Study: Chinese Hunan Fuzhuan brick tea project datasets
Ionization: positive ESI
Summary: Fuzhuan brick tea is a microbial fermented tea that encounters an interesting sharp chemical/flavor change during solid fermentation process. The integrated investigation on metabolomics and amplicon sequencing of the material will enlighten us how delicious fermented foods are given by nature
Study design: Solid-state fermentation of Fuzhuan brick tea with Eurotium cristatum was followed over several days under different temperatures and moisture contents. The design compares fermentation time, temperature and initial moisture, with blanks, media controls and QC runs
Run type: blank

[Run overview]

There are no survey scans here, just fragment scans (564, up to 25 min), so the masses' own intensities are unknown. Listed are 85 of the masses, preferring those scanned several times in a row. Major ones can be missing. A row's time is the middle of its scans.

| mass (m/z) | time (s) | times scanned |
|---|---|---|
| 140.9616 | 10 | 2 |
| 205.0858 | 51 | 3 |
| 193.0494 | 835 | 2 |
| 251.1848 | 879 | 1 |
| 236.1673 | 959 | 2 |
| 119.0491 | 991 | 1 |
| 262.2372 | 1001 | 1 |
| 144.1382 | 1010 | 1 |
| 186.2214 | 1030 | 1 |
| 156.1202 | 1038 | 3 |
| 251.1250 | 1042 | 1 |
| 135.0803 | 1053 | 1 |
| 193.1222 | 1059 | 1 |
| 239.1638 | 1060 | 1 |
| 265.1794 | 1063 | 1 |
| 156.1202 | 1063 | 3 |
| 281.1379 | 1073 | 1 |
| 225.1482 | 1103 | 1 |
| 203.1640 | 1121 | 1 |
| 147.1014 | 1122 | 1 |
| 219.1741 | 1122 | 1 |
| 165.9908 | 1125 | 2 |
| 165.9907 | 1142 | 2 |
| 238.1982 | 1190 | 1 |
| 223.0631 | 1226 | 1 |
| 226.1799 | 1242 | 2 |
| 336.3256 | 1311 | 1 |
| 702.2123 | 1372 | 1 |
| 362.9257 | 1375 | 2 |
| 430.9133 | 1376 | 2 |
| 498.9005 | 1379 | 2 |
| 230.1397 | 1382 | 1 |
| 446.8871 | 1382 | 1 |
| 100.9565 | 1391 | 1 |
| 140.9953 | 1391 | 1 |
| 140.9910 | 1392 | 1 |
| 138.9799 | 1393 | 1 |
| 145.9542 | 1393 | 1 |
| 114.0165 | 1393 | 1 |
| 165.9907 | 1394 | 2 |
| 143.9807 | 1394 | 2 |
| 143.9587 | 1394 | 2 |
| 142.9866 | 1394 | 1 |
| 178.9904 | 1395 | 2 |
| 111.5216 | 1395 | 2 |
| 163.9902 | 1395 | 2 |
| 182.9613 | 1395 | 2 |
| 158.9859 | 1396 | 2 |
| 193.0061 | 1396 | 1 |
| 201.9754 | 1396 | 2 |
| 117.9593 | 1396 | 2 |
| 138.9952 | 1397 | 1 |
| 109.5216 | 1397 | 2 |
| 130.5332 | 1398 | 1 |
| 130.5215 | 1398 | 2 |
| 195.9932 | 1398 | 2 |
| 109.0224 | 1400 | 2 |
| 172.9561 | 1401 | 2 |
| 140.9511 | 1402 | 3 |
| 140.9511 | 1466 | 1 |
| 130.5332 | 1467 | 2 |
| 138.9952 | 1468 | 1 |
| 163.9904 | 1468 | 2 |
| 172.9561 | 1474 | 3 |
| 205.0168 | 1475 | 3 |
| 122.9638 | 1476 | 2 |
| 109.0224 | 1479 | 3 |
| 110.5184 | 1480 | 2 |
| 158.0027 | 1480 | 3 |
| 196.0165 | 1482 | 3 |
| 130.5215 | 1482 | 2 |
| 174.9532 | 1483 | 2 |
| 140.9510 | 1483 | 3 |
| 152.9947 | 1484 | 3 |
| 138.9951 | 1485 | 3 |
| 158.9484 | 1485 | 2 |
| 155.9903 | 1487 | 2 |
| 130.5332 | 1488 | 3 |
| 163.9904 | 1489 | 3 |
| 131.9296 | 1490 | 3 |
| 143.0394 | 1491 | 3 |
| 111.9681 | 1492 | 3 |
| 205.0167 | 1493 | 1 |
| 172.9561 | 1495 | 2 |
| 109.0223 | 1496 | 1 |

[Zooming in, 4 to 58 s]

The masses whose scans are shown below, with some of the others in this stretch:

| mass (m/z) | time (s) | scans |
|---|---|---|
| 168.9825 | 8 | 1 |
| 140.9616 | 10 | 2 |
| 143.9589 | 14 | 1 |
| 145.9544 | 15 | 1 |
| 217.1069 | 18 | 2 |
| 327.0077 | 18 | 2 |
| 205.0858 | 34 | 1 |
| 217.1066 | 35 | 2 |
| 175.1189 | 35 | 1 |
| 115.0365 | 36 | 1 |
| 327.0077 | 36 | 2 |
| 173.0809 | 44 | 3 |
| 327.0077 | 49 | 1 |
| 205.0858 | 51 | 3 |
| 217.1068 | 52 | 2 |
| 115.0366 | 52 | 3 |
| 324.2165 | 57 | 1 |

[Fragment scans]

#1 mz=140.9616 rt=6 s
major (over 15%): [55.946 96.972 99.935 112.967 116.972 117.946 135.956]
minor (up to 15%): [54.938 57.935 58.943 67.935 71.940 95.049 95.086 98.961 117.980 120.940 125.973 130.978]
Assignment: Reads as inorganic or metal-containing ion.

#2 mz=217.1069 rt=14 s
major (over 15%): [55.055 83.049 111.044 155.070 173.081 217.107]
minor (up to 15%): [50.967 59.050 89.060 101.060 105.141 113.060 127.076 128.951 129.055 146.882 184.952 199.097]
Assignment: Tentatively Lactone G (AA-DEG), O=C1CCCCC(=O)OCCOCCO1 (C10H16O5, [M+H]+).
Assigned peaks:
  m/z 55.055 C4H7+
  m/z 83.049 C5H7O+
  m/z 89.060 C4H9O2+
  m/z 101.060 C5H9O2+
  m/z 111.044 C6H7O2+
  m/z 113.060 C6H9O2+
  m/z 127.076 C7H11O2+
  m/z 129.055 C6H9O3+
  m/z 155.070 C8H11O3+
  m/z 173.081 C8H13O4+
  m/z 199.097 C10H15O4+
  m/z 217.107 C10H17O5+ (precursor)
Ranked candidates for C10H16O5 [M+H]+:
  Lactone G (AA-DEG), O=C1CCCCC(=O)OCCOCCO1 61%
  none of these 39%

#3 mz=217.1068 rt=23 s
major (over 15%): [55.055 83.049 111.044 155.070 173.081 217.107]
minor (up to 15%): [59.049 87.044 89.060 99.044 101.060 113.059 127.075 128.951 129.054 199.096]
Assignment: Tentatively Lactone G (AA-DEG), O=C1CCCCC(=O)OCCOCCO1 (C10H16O5, [M+H]+).
Assigned peaks:
  m/z 55.055 C4H7+
  m/z 83.049 C5H7O+
  m/z 87.044 C4H7O2+
  m/z 89.060 C4H9O2+
  m/z 101.060 C5H9O2+
  m/z 111.044 C6H7O2+
  m/z 113.059 C6H9O2+
  m/z 127.075 C7H11O2+
  m/z 129.054 C6H9O3+
  m/z 155.070 C8H11O3+
  m/z 173.081 C8H13O4+
  m/z 199.096 C10H15O4+
  m/z 217.107 C10H17O5+ (precursor)
Ranked candidates for C10H16O5 [M+H]+:
  Lactone G (AA-DEG), O=C1CCCCC(=O)OCCOCCO1 61%
  none of these 39%

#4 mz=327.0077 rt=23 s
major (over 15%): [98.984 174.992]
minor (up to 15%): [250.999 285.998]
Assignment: Ion formula probably C9H19Cl3O4P+.
Ranked candidates for C9H18Cl3O4P [M+H]+:
  Tris(2-chloropropyl) phosphate, CC(Cl)COP(=O)(OCC(C)Cl)OCC(C)Cl 21%
  Tris(1-chloro-2-propyl)phosphate, CC(CCl)OP(=O)(OC(C)CCl)OC(C)CCl 17%
  bis(1-chloropropan-2-yl) 2-chloropropyl phosphate, CC(Cl)COP(=O)(OC(C)CCl)OC(C)CCl 6%
  1-chloropropan-2-yl bis(2-chloropropyl) phosphate, CC(Cl)COP(=O)(OCC(C)Cl)OC(C)CCl 4%
  Tris(3-chloropropyl) phosphate, O=P(OCCCCl)(OCCCCl)OCCCCl 4%
  none of these 48%

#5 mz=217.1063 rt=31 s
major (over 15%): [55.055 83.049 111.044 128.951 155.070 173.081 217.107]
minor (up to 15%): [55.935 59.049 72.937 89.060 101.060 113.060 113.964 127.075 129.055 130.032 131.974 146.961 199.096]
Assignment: Tentatively Lactone G (AA-DEG), O=C1CCCCC(=O)OCCOCCO1 (C10H16O5, [M+H]+).
Assigned peaks:
  m/z 55.055 C4H7+
  m/z 83.049 C5H7O+
  m/z 89.060 C4H9O2+
  m/z 101.060 C5H9O2+
  m/z 111.044 C6H7O2+
  m/z 113.060 C6H9O2+
  m/z 127.075 C7H11O2+
  m/z 129.055 C6H9O3+
  m/z 155.070 C8H11O3+
  m/z 173.081 C8H13O4+
  m/z 199.096 C10H15O4+
  m/z 217.107 C10H17O5+ (precursor)
Ranked candidates for C10H16O5 [M+H]+:
  Lactone G (AA-DEG), O=C1CCCCC(=O)OCCOCCO1 60%
  none of these 40%

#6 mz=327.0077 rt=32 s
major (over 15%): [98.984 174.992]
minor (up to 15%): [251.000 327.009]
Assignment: Ion formula probably C9H19Cl3O4P+.
Ranked candidates for C9H18Cl3O4P [M+H]+:
  Tris(2-chloropropyl) phosphate, CC(Cl)COP(=O)(OCC(C)Cl)OCC(C)Cl 21%
  Tris(1-chloro-2-propyl)phosphate, CC(CCl)OP(=O)(OC(C)CCl)OC(C)CCl 17%
  bis(1-chloropropan-2-yl) 2-chloropropyl phosphate, CC(Cl)COP(=O)(OC(C)CCl)OC(C)CCl 6%
  1-chloropropan-2-yl bis(2-chloropropyl) phosphate, CC(Cl)COP(=O)(OCC(C)Cl)OC(C)CCl 4%
  Tris(3-chloropropyl) phosphate, O=P(OCCCCl)(OCCCCl)OCCCCl 4%
  none of these 48%

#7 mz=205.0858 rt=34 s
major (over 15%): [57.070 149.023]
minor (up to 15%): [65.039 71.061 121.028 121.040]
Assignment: Likely Monobutyl phthalate, CCCCOC(=O)c1ccccc1C(=O)O or a close isomer (C12H14O4, [M+H-H2O]+). Likely class: Benzene and substituted derivatives.
Assigned peaks:
  m/z 57.070 C4H9+
  m/z 121.028 C7H5O2+
  m/z 149.023 C8H5O3+
Ranked candidates for C12H14O4 [M+H-H2O]+:
  Monobutyl phthalate, CCCCOC(=O)c1ccccc1C(=O)O 41%
  none of these 59%

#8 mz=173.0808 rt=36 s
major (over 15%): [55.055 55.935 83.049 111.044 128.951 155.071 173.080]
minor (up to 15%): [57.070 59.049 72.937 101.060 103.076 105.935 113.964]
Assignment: Ion formula probably C8H13O4+. May be an in-source fragment.
Assigned peaks:
  m/z 55.055 C4H7+
  m/z 57.070 C4H9+
  m/z 59.049 C3H7O+
  m/z 83.049 C5H7O+
  m/z 101.060 C5H9O2+
  m/z 103.076 C5H11O2+
  m/z 111.044 C6H7O2+
  m/z 155.071 C8H11O3+
  m/z 173.080 C8H13O4+ (precursor)

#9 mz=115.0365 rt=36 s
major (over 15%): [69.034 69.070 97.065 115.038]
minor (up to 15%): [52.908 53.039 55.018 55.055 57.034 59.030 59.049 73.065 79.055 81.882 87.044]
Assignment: By mass alone: 59.049 C3H7O+.

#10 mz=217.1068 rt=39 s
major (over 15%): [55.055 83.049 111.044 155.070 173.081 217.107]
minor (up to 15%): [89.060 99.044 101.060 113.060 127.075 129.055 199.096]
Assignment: Tentatively Lactone G (AA-DEG), O=C1CCCCC(=O)OCCOCCO1 (C10H16O5, [M+H]+).
Assigned peaks:
  m/z 55.055 C4H7+
  m/z 83.049 C5H7O+
  m/z 89.060 C4H9O2+
  m/z 99.044 C5H7O2+
  m/z 101.060 C5H9O2+
  m/z 111.044 C6H7O2+
  m/z 113.060 C6H9O2+
  m/z 127.075 C7H11O2+
  m/z 129.055 C6H9O3+
  m/z 155.070 C8H11O3+
  m/z 173.081 C8H13O4+
  m/z 199.096 C10H15O4+
  m/z 217.107 C10H17O5+ (precursor)
Ranked candidates for C10H16O5 [M+H]+:
  Lactone G (AA-DEG), O=C1CCCCC(=O)OCCOCCO1 61%
  none of these 39%

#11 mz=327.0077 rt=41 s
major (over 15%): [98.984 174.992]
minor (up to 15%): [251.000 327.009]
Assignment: Ion formula probably C9H19Cl3O4P+.
Ranked candidates for C9H18Cl3O4P [M+H]+:
  Tris(2-chloropropyl) phosphate, CC(Cl)COP(=O)(OCC(C)Cl)OCC(C)Cl 21%
  Tris(1-chloro-2-propyl)phosphate, CC(CCl)OP(=O)(OC(C)CCl)OC(C)CCl 17%
  bis(1-chloropropan-2-yl) 2-chloropropyl phosphate, CC(Cl)COP(=O)(OC(C)CCl)OC(C)CCl 6%
  1-chloropropan-2-yl bis(2-chloropropyl) phosphate, CC(Cl)COP(=O)(OCC(C)Cl)OC(C)CCl 4%
  Tris(3-chloropropyl) phosphate, O=P(OCCCCl)(OCCCCl)OCCCCl 4%
  none of these 48%

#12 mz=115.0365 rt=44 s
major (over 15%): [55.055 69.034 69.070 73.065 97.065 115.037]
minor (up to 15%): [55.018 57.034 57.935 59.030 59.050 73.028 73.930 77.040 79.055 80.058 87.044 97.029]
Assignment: By mass alone: 73.028 C3H5O2+, 59.050 C3H7O+.

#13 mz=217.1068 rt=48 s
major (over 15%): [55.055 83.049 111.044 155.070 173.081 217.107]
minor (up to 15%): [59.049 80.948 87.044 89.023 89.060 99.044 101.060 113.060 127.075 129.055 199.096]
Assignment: Tentatively Lactone G (AA-DEG), O=C1CCCCC(=O)OCCOCCO1 (C10H16O5, [M+H]+).
Assigned peaks:
  m/z 55.055 C4H7+
  m/z 83.049 C5H7O+
  m/z 87.044 C4H7O2+
  m/z 89.023 C3H5O3+
  m/z 89.060 C4H9O2+
  m/z 101.060 C5H9O2+
  m/z 111.044 C6H7O2+
  m/z 113.060 C6H9O2+
  m/z 127.075 C7H11O2+
  m/z 129.055 C6H9O3+
  m/z 155.070 C8H11O3+
  m/z 173.081 C8H13O4+
  m/z 199.096 C10H15O4+
  m/z 217.107 C10H17O5+ (precursor)
Ranked candidates for C10H16O5 [M+H]+:
  Lactone G (AA-DEG), O=C1CCCCC(=O)OCCOCCO1 61%
  none of these 39%

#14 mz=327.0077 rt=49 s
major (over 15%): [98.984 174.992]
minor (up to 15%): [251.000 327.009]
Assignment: Ion formula probably C9H19Cl3O4P+.
Ranked candidates for C9H18Cl3O4P [M+H]+:
  Tris(2-chloropropyl) phosphate, CC(Cl)COP(=O)(OCC(C)Cl)OCC(C)Cl 21%
  Tris(1-chloro-2-propyl)phosphate, CC(CCl)OP(=O)(OC(C)CCl)OC(C)CCl 17%
  bis(1-chloropropan-2-yl) 2-chloropropyl phosphate, CC(Cl)COP(=O)(OC(C)CCl)OC(C)CCl 6%
  1-chloropropan-2-yl bis(2-chloropropyl) phosphate, CC(Cl)COP(=O)(OCC(C)Cl)OC(C)CCl 4%
  Tris(3-chloropropyl) phosphate, O=P(OCCCCl)(OCCCCl)OCCCCl 4%
  none of these 48%

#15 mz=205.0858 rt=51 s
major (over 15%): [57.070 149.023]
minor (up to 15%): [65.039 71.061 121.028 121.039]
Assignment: Likely Monobutyl phthalate, CCCCOC(=O)c1ccccc1C(=O)O or a close isomer (C12H14O4, [M+H-H2O]+). Likely class: Benzene and substituted derivatives.
Assigned peaks:
  m/z 57.070 C4H9+
  m/z 65.039 C5H5+
  m/z 121.028 C7H5O2+
  m/z 149.023 C8H5O3+
Ranked candidates for C12H14O4 [M+H-H2O]+:
  Monobutyl phthalate, CCCCOC(=O)c1ccccc1C(=O)O 41%
  none of these 59%

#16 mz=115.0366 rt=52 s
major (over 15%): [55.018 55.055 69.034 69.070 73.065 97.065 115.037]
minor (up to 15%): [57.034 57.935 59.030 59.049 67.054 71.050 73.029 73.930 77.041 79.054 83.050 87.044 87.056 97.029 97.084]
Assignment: By mass alone: 59.049 C3H7O+.

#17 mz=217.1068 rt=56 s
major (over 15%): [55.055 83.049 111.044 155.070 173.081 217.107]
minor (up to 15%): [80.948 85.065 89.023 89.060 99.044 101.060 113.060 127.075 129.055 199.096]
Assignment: Tentatively Lactone G (AA-DEG), O=C1CCCCC(=O)OCCOCCO1 (C10H16O5, [M+H]+).
Assigned peaks:
  m/z 55.055 C4H7+
  m/z 83.049 C5H7O+
  m/z 89.060 C4H9O2+
  m/z 99.044 C5H7O2+
  m/z 101.060 C5H9O2+
  m/z 111.044 C6H7O2+
  m/z 113.060 C6H9O2+
  m/z 127.075 C7H11O2+
  m/z 129.055 C6H9O3+
  m/z 155.070 C8H11O3+
  m/z 173.081 C8H13O4+
  m/z 199.096 C10H15O4+
  m/z 217.107 C10H17O5+ (precursor)
Ranked candidates for C10H16O5 [M+H]+:
  Lactone G (AA-DEG), O=C1CCCCC(=O)OCCOCCO1 61%
  none of these 39%

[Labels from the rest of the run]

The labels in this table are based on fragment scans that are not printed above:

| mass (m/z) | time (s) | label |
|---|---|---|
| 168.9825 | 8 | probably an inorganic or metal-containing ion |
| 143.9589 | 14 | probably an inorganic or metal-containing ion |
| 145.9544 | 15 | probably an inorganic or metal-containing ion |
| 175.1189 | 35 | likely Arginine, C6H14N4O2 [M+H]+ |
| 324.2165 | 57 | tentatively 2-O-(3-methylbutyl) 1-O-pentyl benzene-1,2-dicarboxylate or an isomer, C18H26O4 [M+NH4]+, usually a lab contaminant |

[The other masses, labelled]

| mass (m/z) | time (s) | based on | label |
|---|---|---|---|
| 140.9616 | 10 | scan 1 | probably an inorganic or metal-containing ion |
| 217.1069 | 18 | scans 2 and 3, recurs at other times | tentatively Lactone G (AA-DEG), C10H16O5 [M+H]+, usually a lab contaminant (perhaps background, or a peak's tail) |
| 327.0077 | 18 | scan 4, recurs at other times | tentatively C9H19Cl3O4P+ (perhaps background, or a peak's tail) |
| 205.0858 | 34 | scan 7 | likely Monobutyl phthalate or an isomer, C12H14O4 [M+H-H2O]+, usually a lab contaminant |
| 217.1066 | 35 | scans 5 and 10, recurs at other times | tentatively Lactone G (AA-DEG), C10H16O5 [M+H]+, usually a lab contaminant (perhaps background, or a peak's tail) |
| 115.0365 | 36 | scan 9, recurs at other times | no label (perhaps background, or a peak's tail) |
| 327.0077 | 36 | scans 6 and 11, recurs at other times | tentatively C9H19Cl3O4P+ (perhaps background, or a peak's tail) |
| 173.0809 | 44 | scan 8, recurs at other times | tentatively C8H13O4+ (perhaps background, or a peak's tail) |
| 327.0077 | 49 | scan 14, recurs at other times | tentatively C9H19Cl3O4P+ (perhaps background, or a peak's tail) |
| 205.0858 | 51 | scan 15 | likely Monobutyl phthalate or an isomer, C12H14O4 [M+H-H2O]+, usually a lab contaminant |
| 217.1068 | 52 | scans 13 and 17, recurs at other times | tentatively Lactone G (AA-DEG), C10H16O5 [M+H]+, usually a lab contaminant (perhaps background, or a peak's tail) |
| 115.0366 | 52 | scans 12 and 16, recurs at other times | no label (perhaps background, or a peak's tail) |